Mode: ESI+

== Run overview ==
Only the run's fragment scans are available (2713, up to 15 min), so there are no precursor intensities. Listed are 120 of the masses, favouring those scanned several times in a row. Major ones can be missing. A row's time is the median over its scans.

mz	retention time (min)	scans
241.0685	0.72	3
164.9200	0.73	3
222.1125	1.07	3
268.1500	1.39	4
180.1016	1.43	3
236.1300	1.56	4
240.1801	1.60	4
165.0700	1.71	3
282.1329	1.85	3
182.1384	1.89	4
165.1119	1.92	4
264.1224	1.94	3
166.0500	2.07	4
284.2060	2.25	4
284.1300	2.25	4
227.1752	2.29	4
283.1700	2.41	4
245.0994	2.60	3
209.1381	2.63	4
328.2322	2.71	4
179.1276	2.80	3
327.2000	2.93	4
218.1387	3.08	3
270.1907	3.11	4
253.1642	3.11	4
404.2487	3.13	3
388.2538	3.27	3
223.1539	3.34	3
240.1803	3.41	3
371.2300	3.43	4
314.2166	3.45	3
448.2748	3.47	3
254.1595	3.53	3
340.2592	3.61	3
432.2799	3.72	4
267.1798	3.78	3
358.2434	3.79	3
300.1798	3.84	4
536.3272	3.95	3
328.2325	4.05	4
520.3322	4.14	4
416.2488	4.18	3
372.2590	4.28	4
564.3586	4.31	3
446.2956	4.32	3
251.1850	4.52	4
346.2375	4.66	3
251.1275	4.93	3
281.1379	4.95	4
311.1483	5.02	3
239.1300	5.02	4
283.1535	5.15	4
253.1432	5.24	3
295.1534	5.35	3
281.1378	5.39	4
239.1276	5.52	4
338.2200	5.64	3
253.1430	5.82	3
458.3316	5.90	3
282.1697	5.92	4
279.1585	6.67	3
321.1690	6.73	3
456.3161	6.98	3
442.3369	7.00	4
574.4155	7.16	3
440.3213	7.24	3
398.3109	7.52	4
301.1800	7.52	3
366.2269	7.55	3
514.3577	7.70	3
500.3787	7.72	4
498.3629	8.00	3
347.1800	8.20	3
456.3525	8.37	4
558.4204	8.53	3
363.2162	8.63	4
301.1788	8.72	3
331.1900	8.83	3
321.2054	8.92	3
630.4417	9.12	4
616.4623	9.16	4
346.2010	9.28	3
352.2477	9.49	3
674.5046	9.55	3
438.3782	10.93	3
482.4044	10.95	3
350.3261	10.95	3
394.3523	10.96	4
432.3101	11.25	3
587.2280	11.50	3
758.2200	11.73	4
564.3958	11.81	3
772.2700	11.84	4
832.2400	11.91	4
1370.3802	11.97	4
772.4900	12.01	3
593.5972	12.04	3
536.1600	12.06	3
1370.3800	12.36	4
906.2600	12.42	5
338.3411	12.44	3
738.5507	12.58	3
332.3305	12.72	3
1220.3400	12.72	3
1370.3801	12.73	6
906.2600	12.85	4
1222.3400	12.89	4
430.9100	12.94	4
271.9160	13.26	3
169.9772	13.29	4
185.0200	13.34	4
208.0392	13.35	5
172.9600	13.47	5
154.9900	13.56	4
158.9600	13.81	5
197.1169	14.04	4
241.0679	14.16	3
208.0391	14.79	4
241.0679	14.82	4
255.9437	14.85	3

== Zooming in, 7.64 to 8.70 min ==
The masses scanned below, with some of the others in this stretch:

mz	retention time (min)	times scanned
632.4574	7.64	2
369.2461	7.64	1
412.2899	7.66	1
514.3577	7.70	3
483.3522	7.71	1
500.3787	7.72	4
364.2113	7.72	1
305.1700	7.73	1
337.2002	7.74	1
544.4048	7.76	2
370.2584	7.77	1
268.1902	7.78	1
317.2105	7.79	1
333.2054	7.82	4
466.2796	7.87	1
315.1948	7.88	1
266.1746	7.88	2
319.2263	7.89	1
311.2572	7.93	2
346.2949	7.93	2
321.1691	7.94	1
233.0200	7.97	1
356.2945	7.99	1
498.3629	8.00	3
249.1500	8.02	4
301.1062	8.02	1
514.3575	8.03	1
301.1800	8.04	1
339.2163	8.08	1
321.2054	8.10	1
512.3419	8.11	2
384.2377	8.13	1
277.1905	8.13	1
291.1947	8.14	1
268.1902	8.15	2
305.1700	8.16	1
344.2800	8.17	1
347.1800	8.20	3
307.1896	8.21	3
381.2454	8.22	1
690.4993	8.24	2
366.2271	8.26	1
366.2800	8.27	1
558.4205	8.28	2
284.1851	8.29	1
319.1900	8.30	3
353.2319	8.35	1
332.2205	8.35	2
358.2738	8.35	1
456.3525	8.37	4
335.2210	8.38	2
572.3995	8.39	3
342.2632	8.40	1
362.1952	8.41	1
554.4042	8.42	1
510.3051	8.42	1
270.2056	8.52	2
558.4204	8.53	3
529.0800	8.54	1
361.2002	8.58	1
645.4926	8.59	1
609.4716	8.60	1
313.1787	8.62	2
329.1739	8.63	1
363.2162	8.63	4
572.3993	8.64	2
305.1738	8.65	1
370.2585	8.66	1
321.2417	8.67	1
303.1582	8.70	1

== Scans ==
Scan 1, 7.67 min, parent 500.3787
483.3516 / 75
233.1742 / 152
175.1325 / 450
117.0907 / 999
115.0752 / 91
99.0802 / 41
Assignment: [M+NH4]+ of C24H50O9, probably PPG (8), CC(O)COC(C)COC(C)COC(C)COC(C)COC(C)COC(C)COC(C)CO. Class: Organooxygen compounds.
Peaks: 483.3516: C24H51O9+ | 233.1742: C12H25O4+ | 175.1325: C9H19O3+ | 117.0907: C6H13O2+ | 115.0752: C6H11O2+ | 99.0802: C6H11O+
Chance of each structure for C24H50O9 [M+NH4]+: PPG (8), CC(O)COC(C)COC(C)COC(C)COC(C)COC(C)COC(C)COC(C)CO, p=0.77 | OCCCOCCCOCCCOCCCOCCCOCCCOCCCOCCCO, p=0.05 | CC(O)COC(C)COC(C)COC(C)COCC(C)OCC(C)OCC(C)OCC(C)O, p=0.04 | none of these, p=0.14

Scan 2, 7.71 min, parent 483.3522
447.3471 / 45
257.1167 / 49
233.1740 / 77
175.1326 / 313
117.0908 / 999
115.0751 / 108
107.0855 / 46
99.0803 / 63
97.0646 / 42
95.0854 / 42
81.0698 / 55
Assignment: Elutes with scan 1, and the two masses fit one molecule, C24H50O9, as [M+NH4]+ there and [M+H]+ here. [M+H]+ of C24H50O9; probably PPG (8), CC(O)COC(C)COC(C)COC(C)COC(C)COC(C)COC(C)COC(C)CO or a near isomer. Class: Organooxygen compounds.
Peaks: 233.1740: C12H25O4+ | 175.1326: C9H19O3+ | 117.0908: C6H13O2+ | 115.0751: C6H11O2+ | 107.0855: C8H11+ | 99.0803: C6H11O+ | 97.0646: C6H9O+ | 95.0854: C7H11+ | 81.0698: C6H9+
Chance of each structure for C24H50O9 [M+H]+: PPG (8), CC(O)COC(C)COC(C)COC(C)COC(C)COC(C)COC(C)COC(C)CO, p=0.32 | CC(O)COC(C)COC(C)COC(C)COCC(C)OCC(C)OCC(C)OCC(C)O, p=0.06 | none of these, p=0.62

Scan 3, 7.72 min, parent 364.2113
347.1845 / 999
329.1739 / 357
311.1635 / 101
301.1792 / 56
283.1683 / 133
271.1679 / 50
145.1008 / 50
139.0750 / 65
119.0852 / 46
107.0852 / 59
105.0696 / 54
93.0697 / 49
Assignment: Likely formula C20H26O5 ([M+NH4]+, ion C20H30NO5+).
Peaks: 347.1845: C20H27O5+ | 329.1739: C20H25O4+ | 311.1635: C20H23O3+ | 301.1792: C19H25O3+ | 283.1683: C19H23O2+ | 271.1679: C18H23O2+ | 139.0750: C8H11O2+ | 119.0852: C9H11+ | 107.0852: C8H11+ | 105.0696: C8H9+ | 93.0697: C7H9+

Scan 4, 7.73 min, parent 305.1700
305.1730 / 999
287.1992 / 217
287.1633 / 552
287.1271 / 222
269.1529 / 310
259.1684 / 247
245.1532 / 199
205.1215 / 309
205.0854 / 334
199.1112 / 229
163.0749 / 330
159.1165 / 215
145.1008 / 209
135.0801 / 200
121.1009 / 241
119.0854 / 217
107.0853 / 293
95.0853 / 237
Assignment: Fragments with one fitting formula: 119.0854 C9H11+, 107.0853 C8H11+, 95.0853 C7H11+.

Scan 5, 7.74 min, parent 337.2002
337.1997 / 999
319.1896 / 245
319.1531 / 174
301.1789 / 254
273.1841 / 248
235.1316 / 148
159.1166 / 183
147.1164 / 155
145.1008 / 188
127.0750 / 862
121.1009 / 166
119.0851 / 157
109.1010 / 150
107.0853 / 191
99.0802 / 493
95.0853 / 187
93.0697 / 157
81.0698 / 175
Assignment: The ion is C19H29O5+.
Peaks: 337.1997: C19H29O5+ precursor | 319.1896: C19H27O4+ | 301.1789: C19H25O3+ | 273.1841: C18H25O2+ | 235.1316: C14H19O3+ | 147.1164: C11H15+ | 127.0750: C7H11O2+ | 119.0851: C9H11+ | 109.1010: C8H13+ | 107.0853: C8H11+ | 99.0802: C6H11O+ | 95.0853: C7H11+ | 93.0697: C7H9+ | 81.0698: C6H9+

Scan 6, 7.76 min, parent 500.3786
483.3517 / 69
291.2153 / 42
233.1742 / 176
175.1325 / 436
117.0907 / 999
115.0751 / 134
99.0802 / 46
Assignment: [M+NH4]+ of C24H50O9, probably PPG (8), CC(O)COC(C)COC(C)COC(C)COC(C)COC(C)COC(C)COC(C)CO. Class: Organooxygen compounds.
Peaks: 483.3517: C24H51O9+ | 233.1742: C12H25O4+ | 175.1325: C9H19O3+ | 117.0907: C6H13O2+ | 115.0751: C6H11O2+ | 99.0802: C6H11O+
Chance of each structure for C24H50O9 [M+NH4]+: PPG (8), CC(O)COC(C)COC(C)COC(C)COC(C)COC(C)COC(C)COC(C)CO, p=0.77 | OCCCOCCCOCCCOCCCOCCCOCCCOCCCOCCCO, p=0.05 | CC(O)COC(C)COC(C)COC(C)COCC(C)OCC(C)OCC(C)OCC(C)O, p=0.04 | none of these, p=0.14

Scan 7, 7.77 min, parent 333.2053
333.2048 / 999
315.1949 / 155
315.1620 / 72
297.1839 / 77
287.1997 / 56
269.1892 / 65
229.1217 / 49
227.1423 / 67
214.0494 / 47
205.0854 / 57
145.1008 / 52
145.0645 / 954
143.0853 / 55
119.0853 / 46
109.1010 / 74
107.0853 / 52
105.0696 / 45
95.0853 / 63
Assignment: The ion is C20H29O4+.
Peaks: 333.2048: C20H29O4+ precursor | 315.1949: C20H27O3+ | 297.1839: C20H25O2+ | 287.1997: C19H27O2+ | 269.1892: C19H25O+ | 229.1217: C15H17O2+ | 227.1423: C16H19O+ | 205.0854: C12H13O3+ | 145.0645: C10H9O+ | 143.0853: C11H11+ | 119.0853: C9H11+ | 109.1010: C8H13+ | 107.0853: C8H11+ | 105.0696: C8H9+ | 95.0853: C7H11+

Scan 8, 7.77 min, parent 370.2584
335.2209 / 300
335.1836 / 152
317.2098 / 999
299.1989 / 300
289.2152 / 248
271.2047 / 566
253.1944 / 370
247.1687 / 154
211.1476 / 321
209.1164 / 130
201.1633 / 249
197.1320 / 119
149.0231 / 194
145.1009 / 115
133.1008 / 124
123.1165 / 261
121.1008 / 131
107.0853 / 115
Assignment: Likely formula C20H32O5 ([M+NH4]+, ion C20H36NO5+).
Peaks: 335.2209: C20H31O4+ | 317.2098: C20H29O3+ | 299.1989: C20H27O2+ | 289.2152: C19H29O2+ | 271.2047: C19H27O+ | 253.1944: C19H25+ | 209.1164: C12H17O3+ | 201.1633: C15H21+ | 197.1320: C15H17+ | 149.0231: C8H5O3+ | 123.1165: C9H15+ | 107.0853: C8H11+

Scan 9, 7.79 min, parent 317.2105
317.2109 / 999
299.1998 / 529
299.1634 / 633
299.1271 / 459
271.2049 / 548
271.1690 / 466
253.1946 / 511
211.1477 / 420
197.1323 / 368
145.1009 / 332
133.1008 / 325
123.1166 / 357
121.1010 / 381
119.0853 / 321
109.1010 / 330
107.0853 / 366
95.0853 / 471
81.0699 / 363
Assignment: The ion is C20H29O3+.
Peaks: 317.2109: C20H29O3+ precursor | 299.1998: C20H27O2+ | 271.2049: C19H27O+ | 271.1690: C18H23O2+ | 253.1946: C19H25+ | 211.1477: C16H19+ | 197.1323: C15H17+ | 123.1166: C9H15+ | 119.0853: C9H11+ | 109.1010: C8H13+ | 107.0853: C8H11+ | 95.0853: C7H11+ | 81.0699: C6H9+
Chance of each structure for C20H30O4 [M+H-H2O]+: 8alpha-8-Hydroxy-12-oxo-13-abieten-18-oic acid, CC(C)C1=CC2(O)CCC3C(C)(C(=O)O)CCCC3(C)C2CC1=O, p=0.07 | CC(C)C1=C(O)C2=CCC3C(C)(C(=O)O)CCCC3(C)C2CC1O, p=0.05 | CC(C)C1(O)C=C2C(=O)CC3C(C)(C(=O)O)CCCC3(C)C2CC1, p=0.04 | none of these, p=0.84

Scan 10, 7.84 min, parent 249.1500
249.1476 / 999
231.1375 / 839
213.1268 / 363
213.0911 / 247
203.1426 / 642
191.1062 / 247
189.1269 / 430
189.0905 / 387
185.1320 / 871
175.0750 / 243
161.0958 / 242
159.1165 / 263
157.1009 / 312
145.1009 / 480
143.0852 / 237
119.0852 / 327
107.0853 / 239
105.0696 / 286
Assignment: Fragments with one fitting formula: 157.1009 C12H13+, 143.0852 C11H11+, 119.0852 C9H11+, 107.0853 C8H11+, 105.0696 C8H9+.

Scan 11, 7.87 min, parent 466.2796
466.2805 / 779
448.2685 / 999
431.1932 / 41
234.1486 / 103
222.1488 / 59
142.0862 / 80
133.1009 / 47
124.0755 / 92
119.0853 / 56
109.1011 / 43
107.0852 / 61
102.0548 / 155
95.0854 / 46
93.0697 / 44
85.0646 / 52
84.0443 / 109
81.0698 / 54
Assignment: The ion is C25H40NO7+.
Peaks: 466.2805: C25H40NO7+ precursor | 448.2685: C25H38NO6+ | 234.1486: C14H20NO2+ | 222.1488: C13H20NO2+ | 142.0862: C7H12NO2+ | 124.0755: C7H10NO+ | 119.0853: C9H11+ | 109.1011: C8H13+ | 107.0852: C8H11+ | 102.0548: C4H8NO2+ | 95.0854: C7H11+ | 93.0697: C7H9+ | 85.0646: C5H9O+ | 84.0443: C4H6NO+ | 81.0698: C6H9+

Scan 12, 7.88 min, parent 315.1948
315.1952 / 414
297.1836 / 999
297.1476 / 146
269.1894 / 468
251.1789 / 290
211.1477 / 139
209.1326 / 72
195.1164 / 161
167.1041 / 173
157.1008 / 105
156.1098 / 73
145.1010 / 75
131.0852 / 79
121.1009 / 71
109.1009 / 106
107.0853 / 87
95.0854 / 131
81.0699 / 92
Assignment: The ion is C20H27O3+. Class: Prenol lipids.
Peaks: 315.1952: C20H27O3+ precursor | 297.1836: C20H25O2+ | 269.1894: C19H25O+ | 251.1789: C19H23+ | 211.1477: C16H19+ | 209.1326: C16H17+ | 195.1164: C15H15+ | 157.1008: C12H13+ | 131.0852: C10H11+ | 109.1009: C8H13+ | 107.0853: C8H11+ | 95.0854: C7H11+ | 81.0699: C6H9+

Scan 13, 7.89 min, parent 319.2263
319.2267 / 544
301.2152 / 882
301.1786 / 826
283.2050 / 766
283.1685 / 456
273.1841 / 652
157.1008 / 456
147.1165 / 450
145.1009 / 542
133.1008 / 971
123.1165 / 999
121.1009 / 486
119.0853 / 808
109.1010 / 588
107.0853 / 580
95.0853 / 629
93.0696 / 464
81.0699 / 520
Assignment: The ion is C20H31O3+.
Peaks: 319.2267: C20H31O3+ precursor | 301.2152: C20H29O2+ | 283.2050: C20H27O+ | 273.1841: C18H25O2+ | 157.1008: C12H13+ | 147.1165: C11H15+ | 123.1165: C9H15+ | 119.0853: C9H11+ | 109.1010: C8H13+ | 107.0853: C8H11+ | 95.0853: C7H11+ | 93.0696: C7H9+ | 81.0699: C6H9+

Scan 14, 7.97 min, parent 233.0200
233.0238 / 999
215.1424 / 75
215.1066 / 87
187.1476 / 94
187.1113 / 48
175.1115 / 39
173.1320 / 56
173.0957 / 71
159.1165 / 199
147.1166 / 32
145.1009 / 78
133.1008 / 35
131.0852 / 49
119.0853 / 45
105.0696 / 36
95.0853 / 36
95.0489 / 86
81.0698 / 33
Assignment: Fragments with one fitting formula: 95.0489 C6H7O+, 81.0698 C6H9+.

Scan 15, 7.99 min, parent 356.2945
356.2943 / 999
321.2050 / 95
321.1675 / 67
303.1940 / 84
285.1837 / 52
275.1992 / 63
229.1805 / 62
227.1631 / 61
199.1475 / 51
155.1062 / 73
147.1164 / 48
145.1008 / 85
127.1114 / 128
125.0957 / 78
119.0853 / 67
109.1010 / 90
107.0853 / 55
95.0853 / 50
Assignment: Fragments with one fitting formula: 155.1062 C9H15O2+, 147.1164 C11H15+, 127.1114 C8H15O+, 125.0957 C8H13O+, 119.0853 C9H11+, 109.1010 C8H13+, 107.0853 C8H11+, 95.0853 C7H11+.

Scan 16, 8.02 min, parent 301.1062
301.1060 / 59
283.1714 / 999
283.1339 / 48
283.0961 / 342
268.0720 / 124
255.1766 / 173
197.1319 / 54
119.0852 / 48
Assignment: Likely formula C17H16O5 ([M+H]+, ion C17H17O5+). Some main peaks are unassigned, so the spectrum may be mixed.

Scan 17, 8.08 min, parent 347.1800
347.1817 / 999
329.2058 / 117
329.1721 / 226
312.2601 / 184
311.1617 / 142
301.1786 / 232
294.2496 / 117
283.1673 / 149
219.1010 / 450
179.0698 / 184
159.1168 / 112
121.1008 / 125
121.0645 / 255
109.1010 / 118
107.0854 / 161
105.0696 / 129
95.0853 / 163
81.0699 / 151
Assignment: Ion formula probably C18H28NaO5+.
Peaks: 347.1817: C18H28NaO5+ precursor | 329.1721: C18H26NaO4+ | 283.1673: C17H24NaO2+ | 219.1010: C13H15O3+ | 179.0698: C10H11O3+ | 121.0645: C8H9O+ | 109.1010: C8H13+ | 107.0854: C8H11+ | 105.0696: C8H9+ | 95.0853: C7H11+ | 81.0699: C6H9+

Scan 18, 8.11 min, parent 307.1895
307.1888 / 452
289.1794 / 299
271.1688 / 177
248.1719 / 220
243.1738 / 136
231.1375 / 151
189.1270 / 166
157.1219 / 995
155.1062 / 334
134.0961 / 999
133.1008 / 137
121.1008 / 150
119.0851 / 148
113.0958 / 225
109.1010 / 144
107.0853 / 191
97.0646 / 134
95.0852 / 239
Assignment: The ion is C18H27O4+.
Peaks: 307.1888: C18H27O4+ precursor | 289.1794: C18H25O3+ | 271.1688: C18H23O2+ | 243.1738: C17H23O+ | 231.1375: C15H19O2+ | 189.1270: C13H17O+ | 157.1219: C9H17O2+ | 155.1062: C9H15O2+ | 119.0851: C9H11+ | 113.0958: C7H13O+ | 109.1010: C8H13+ | 107.0853: C8H11+ | 97.0646: C6H9O+ | 95.0852: C7H11+

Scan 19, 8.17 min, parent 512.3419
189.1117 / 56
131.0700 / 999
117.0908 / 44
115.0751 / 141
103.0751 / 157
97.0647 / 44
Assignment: Ion formula probably C24H50NO10+.
Peaks: 189.1117: C9H17O4+ | 131.0700: C6H11O3+ | 117.0908: C6H13O2+ | 115.0751: C6H11O2+ | 103.0751: C5H11O2+ | 97.0647: C6H9O+

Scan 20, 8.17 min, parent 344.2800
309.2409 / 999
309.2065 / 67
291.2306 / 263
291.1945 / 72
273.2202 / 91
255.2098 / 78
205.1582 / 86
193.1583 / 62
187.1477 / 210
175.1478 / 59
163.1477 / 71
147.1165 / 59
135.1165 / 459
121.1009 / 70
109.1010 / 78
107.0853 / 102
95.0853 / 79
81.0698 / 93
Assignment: Likely formula C19H34O4 ([M+NH4]+, ion C19H38NO4+).
Peaks: 309.2409: C19H33O3+ | 291.2306: C19H31O2+ | 273.2202: C19H29O+ | 255.2098: C19H27+ | 187.1477: C14H19+ | 175.1478: C13H19+ | 163.1477: C12H19+ | 147.1165: C11H15+ | 135.1165: C10H15+ | 109.1010: C8H13+ | 107.0853: C8H11+ | 95.0853: C7H11+ | 81.0698: C6H9+

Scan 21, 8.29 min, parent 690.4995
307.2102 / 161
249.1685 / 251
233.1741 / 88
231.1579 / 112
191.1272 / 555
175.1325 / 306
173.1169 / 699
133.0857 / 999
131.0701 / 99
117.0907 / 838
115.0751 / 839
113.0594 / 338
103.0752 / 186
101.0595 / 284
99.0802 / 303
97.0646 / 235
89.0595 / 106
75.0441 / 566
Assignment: Likely formula C33H68O13 ([M+NH4]+, ion C33H72NO13+).
Peaks: 307.2102: C15H31O6+ | 249.1685: C12H25O5+ | 233.1741: C12H25O4+ | 231.1579: C12H23O4+ | 191.1272: C9H19O4+ | 175.1325: C9H19O3+ | 173.1169: C9H17O3+ | 131.0701: C6H11O3+ | 117.0907: C6H13O2+ | 115.0751: C6H11O2+ | 113.0594: C6H9O2+ | 103.0752: C5H11O2+ | 101.0595: C5H9O2+ | 99.0802: C6H11O+ | 97.0646: C6H9O+ | 89.0595: C4H9O2+ | 75.0441: C3H7O2+

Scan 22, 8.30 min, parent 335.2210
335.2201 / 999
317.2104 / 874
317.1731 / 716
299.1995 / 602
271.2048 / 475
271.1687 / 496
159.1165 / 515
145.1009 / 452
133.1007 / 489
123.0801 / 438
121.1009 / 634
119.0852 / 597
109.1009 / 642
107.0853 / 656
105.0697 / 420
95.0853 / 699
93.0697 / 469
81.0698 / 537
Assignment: Likely formula C20H30O4 ([M+H]+, ion C20H31O4+).
Peaks: 335.2201: C20H31O4+ precursor | 317.2104: C20H29O3+ | 299.1995: C20H27O2+ | 271.2048: C19H27O+ | 271.1687: C18H23O2+ | 123.0801: C8H11O+ | 119.0852: C9H11+ | 109.1009: C8H13+ | 107.0853: C8H11+ | 105.0697: C8H9+ | 95.0853: C7H11+ | 93.0697: C7H9+ | 81.0698: C6H9+
Chance of each structure for C20H30O4 [M+H]+: 9,13-Epidioxy-8(14)-abieten-18-oic acid, CC(C)C12C=C3CCC4C(C)(C(=O)O)CCCC4(C)C3(CC1)OO2, p=0.06 | C=C1C(O)C23CCC4C(C)(C(=O)O)CCCC4(C)C2CCC1(O)C3, p=0.05 | C=CC1(C)CC(O)C2(CCC3C(C)(C(=O)O)CCCC3(C)C2=O)C1, p=0.05 | CC1(C(=O)O)CCCC2(C)C3=CCC4CC3(CCC12)CC4(O)CO, p=0.03 | none of these, p=0.81

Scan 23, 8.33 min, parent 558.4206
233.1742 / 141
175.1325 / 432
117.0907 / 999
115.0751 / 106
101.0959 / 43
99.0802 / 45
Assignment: [M+NH4]+ of C27H56O10; best candidate, uncertain: PPG (9), CC(O)COC(C)COC(C)COC(C)COC(C)COC(C)COC(C)COC(C)COC(C)CO. Class: Organooxygen compounds.
Peaks: 233.1742: C12H25O4+ | 175.1325: C9H19O3+ | 117.0907: C6H13O2+ | 115.0751: C6H11O2+ | 101.0959: C6H13O+ | 99.0802: C6H11O+
Chance of each structure for C27H56O10 [M+NH4]+: PPG (9), CC(O)COC(C)COC(C)COC(C)COC(C)COC(C)COC(C)COC(C)COC(C)CO, p=0.67 | none of these, p=0.33

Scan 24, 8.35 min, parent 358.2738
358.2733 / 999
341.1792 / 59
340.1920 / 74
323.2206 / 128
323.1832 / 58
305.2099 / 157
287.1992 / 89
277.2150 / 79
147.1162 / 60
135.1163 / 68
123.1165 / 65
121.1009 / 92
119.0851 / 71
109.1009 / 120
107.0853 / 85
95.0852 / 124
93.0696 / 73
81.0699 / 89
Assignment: Fragments with one fitting formula: 147.1162 C11H15+, 135.1163 C10H15+, 123.1165 C9H15+, 119.0851 C9H11+, 109.1009 C8H13+, 107.0853 C8H11+, 95.0852 C7H11+, 93.0696 C7H9+, 81.0699 C6H9+.

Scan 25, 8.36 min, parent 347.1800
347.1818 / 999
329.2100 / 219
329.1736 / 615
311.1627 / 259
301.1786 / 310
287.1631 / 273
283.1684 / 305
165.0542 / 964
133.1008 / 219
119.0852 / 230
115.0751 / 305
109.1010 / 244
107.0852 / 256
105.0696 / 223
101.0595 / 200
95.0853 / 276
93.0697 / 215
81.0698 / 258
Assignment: Fragments with one fitting formula: 119.0852 C9H11+, 115.0751 C6H11O2+, 109.1010 C8H13+, 107.0852 C8H11+, 105.0696 C8H9+, 101.0595 C5H9O2+, 95.0853 C7H11+, 93.0697 C7H9+, 81.0698 C6H9+.

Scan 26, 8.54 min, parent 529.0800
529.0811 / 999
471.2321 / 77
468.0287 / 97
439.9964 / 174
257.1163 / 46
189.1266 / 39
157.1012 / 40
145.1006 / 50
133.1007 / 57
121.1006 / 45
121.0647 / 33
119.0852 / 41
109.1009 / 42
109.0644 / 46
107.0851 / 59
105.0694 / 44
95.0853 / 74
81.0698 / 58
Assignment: Fragments with one fitting formula: 157.1012 C12H13+, 121.0647 C8H9O+, 119.0852 C9H11+, 109.1009 C8H13+, 109.0644 C7H9O+, 107.0851 C8H11+, 105.0694 C8H9+, 95.0853 C7H11+, 81.0698 C6H9+.

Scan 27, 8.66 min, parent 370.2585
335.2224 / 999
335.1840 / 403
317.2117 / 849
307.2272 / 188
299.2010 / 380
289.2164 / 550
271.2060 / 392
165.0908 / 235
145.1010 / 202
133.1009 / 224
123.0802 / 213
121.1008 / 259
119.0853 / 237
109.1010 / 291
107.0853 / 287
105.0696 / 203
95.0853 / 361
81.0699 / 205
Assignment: Likely formula C20H32O5 ([M+NH4]+, ion C20H36NO5+).
Peaks: 307.2272: C19H31O3+ | 299.2010: C20H27O2+ | 289.2164: C19H29O2+ | 271.2060: C19H27O+ | 165.0908: C10H13O2+ | 123.0802: C8H11O+ | 119.0853: C9H11+ | 109.1010: C8H13+ | 107.0853: C8H11+ | 105.0696: C8H9+ | 95.0853: C7H11+ | 81.0699: C6H9+

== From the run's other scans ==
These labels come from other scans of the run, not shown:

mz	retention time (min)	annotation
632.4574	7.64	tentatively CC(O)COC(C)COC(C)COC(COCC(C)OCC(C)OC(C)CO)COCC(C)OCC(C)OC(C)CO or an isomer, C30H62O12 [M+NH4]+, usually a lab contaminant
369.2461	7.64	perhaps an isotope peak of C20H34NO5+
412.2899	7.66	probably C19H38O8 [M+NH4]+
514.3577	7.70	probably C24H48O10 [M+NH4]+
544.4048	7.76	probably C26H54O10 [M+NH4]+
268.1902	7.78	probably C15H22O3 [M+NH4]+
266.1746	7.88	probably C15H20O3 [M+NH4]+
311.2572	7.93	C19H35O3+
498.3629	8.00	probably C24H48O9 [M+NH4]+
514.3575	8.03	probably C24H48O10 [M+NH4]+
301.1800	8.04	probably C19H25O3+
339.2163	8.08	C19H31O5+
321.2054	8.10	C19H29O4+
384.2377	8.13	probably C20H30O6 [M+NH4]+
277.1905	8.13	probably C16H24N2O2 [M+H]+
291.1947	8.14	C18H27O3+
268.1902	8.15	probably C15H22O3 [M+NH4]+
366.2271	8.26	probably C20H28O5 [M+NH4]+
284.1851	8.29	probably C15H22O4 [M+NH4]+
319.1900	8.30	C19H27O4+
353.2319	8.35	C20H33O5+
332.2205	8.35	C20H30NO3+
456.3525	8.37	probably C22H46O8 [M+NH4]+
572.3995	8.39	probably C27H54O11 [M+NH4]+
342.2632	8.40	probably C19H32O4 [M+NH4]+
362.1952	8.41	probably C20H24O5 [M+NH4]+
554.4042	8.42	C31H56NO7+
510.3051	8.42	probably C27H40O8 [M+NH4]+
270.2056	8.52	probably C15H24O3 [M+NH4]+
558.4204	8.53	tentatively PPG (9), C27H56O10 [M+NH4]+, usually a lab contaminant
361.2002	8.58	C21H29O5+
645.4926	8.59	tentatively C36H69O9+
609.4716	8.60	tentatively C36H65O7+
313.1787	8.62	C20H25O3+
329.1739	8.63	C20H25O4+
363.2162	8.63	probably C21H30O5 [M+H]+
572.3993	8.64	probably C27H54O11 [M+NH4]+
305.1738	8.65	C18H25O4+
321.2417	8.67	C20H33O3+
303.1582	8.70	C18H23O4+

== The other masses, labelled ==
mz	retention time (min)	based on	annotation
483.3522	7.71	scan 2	likely PPG (8) or an isomer, C24H50O9 [M+H]+, usually a lab contaminant
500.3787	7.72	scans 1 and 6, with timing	probably [M+NH4]+ of the molecule that gives 483.3522 (likely PPG (8) or an isomer), usually a lab contaminant
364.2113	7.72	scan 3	probably C20H26O5 [M+NH4]+
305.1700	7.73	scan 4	not assigned
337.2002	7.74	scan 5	C19H29O5+
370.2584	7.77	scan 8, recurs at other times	probably C20H32O5 [M+NH4]+ (perhaps background, or a peak's tail)
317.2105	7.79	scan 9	C20H29O3+
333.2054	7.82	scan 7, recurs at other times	C20H29O4+ (perhaps background, or a peak's tail)
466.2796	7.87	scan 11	C25H40NO7+
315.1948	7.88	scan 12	C20H27O3+
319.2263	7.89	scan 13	C20H31O3+
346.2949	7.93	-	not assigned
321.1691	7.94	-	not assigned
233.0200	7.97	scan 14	not assigned
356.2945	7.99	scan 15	not assigned
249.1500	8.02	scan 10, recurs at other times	not assigned (perhaps background, or a peak's tail)
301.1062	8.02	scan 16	probably C17H16O5 [M+H]+ (the spectrum may be mixed)
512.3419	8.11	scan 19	tentatively C24H50NO10+
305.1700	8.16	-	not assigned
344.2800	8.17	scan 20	probably C19H34O4 [M+NH4]+
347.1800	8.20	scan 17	tentatively C18H28NaO5+
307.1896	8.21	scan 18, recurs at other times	C18H27O4+ (perhaps background, or a peak's tail)
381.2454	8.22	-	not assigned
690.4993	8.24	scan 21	probably C33H68O13 [M+NH4]+
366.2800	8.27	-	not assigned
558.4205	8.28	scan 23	tentatively PPG (9), C27H56O10 [M+NH4]+, usually a lab contaminant
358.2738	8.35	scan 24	not assigned
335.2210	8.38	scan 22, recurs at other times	probably C20H30O4 [M+H]+ (perhaps background, or a peak's tail)
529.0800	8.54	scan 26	not assigned
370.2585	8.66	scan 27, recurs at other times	probably C20H32O5 [M+NH4]+ (perhaps background, or a peak's tail)

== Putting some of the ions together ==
- At 7.71 min, 2 masses probably come from one molecule, likely PPG (8) or an isomer (C24H50O9), usually a lab contaminant: 483.3522 [M+H]+ and 500.3787 [M+NH4]+.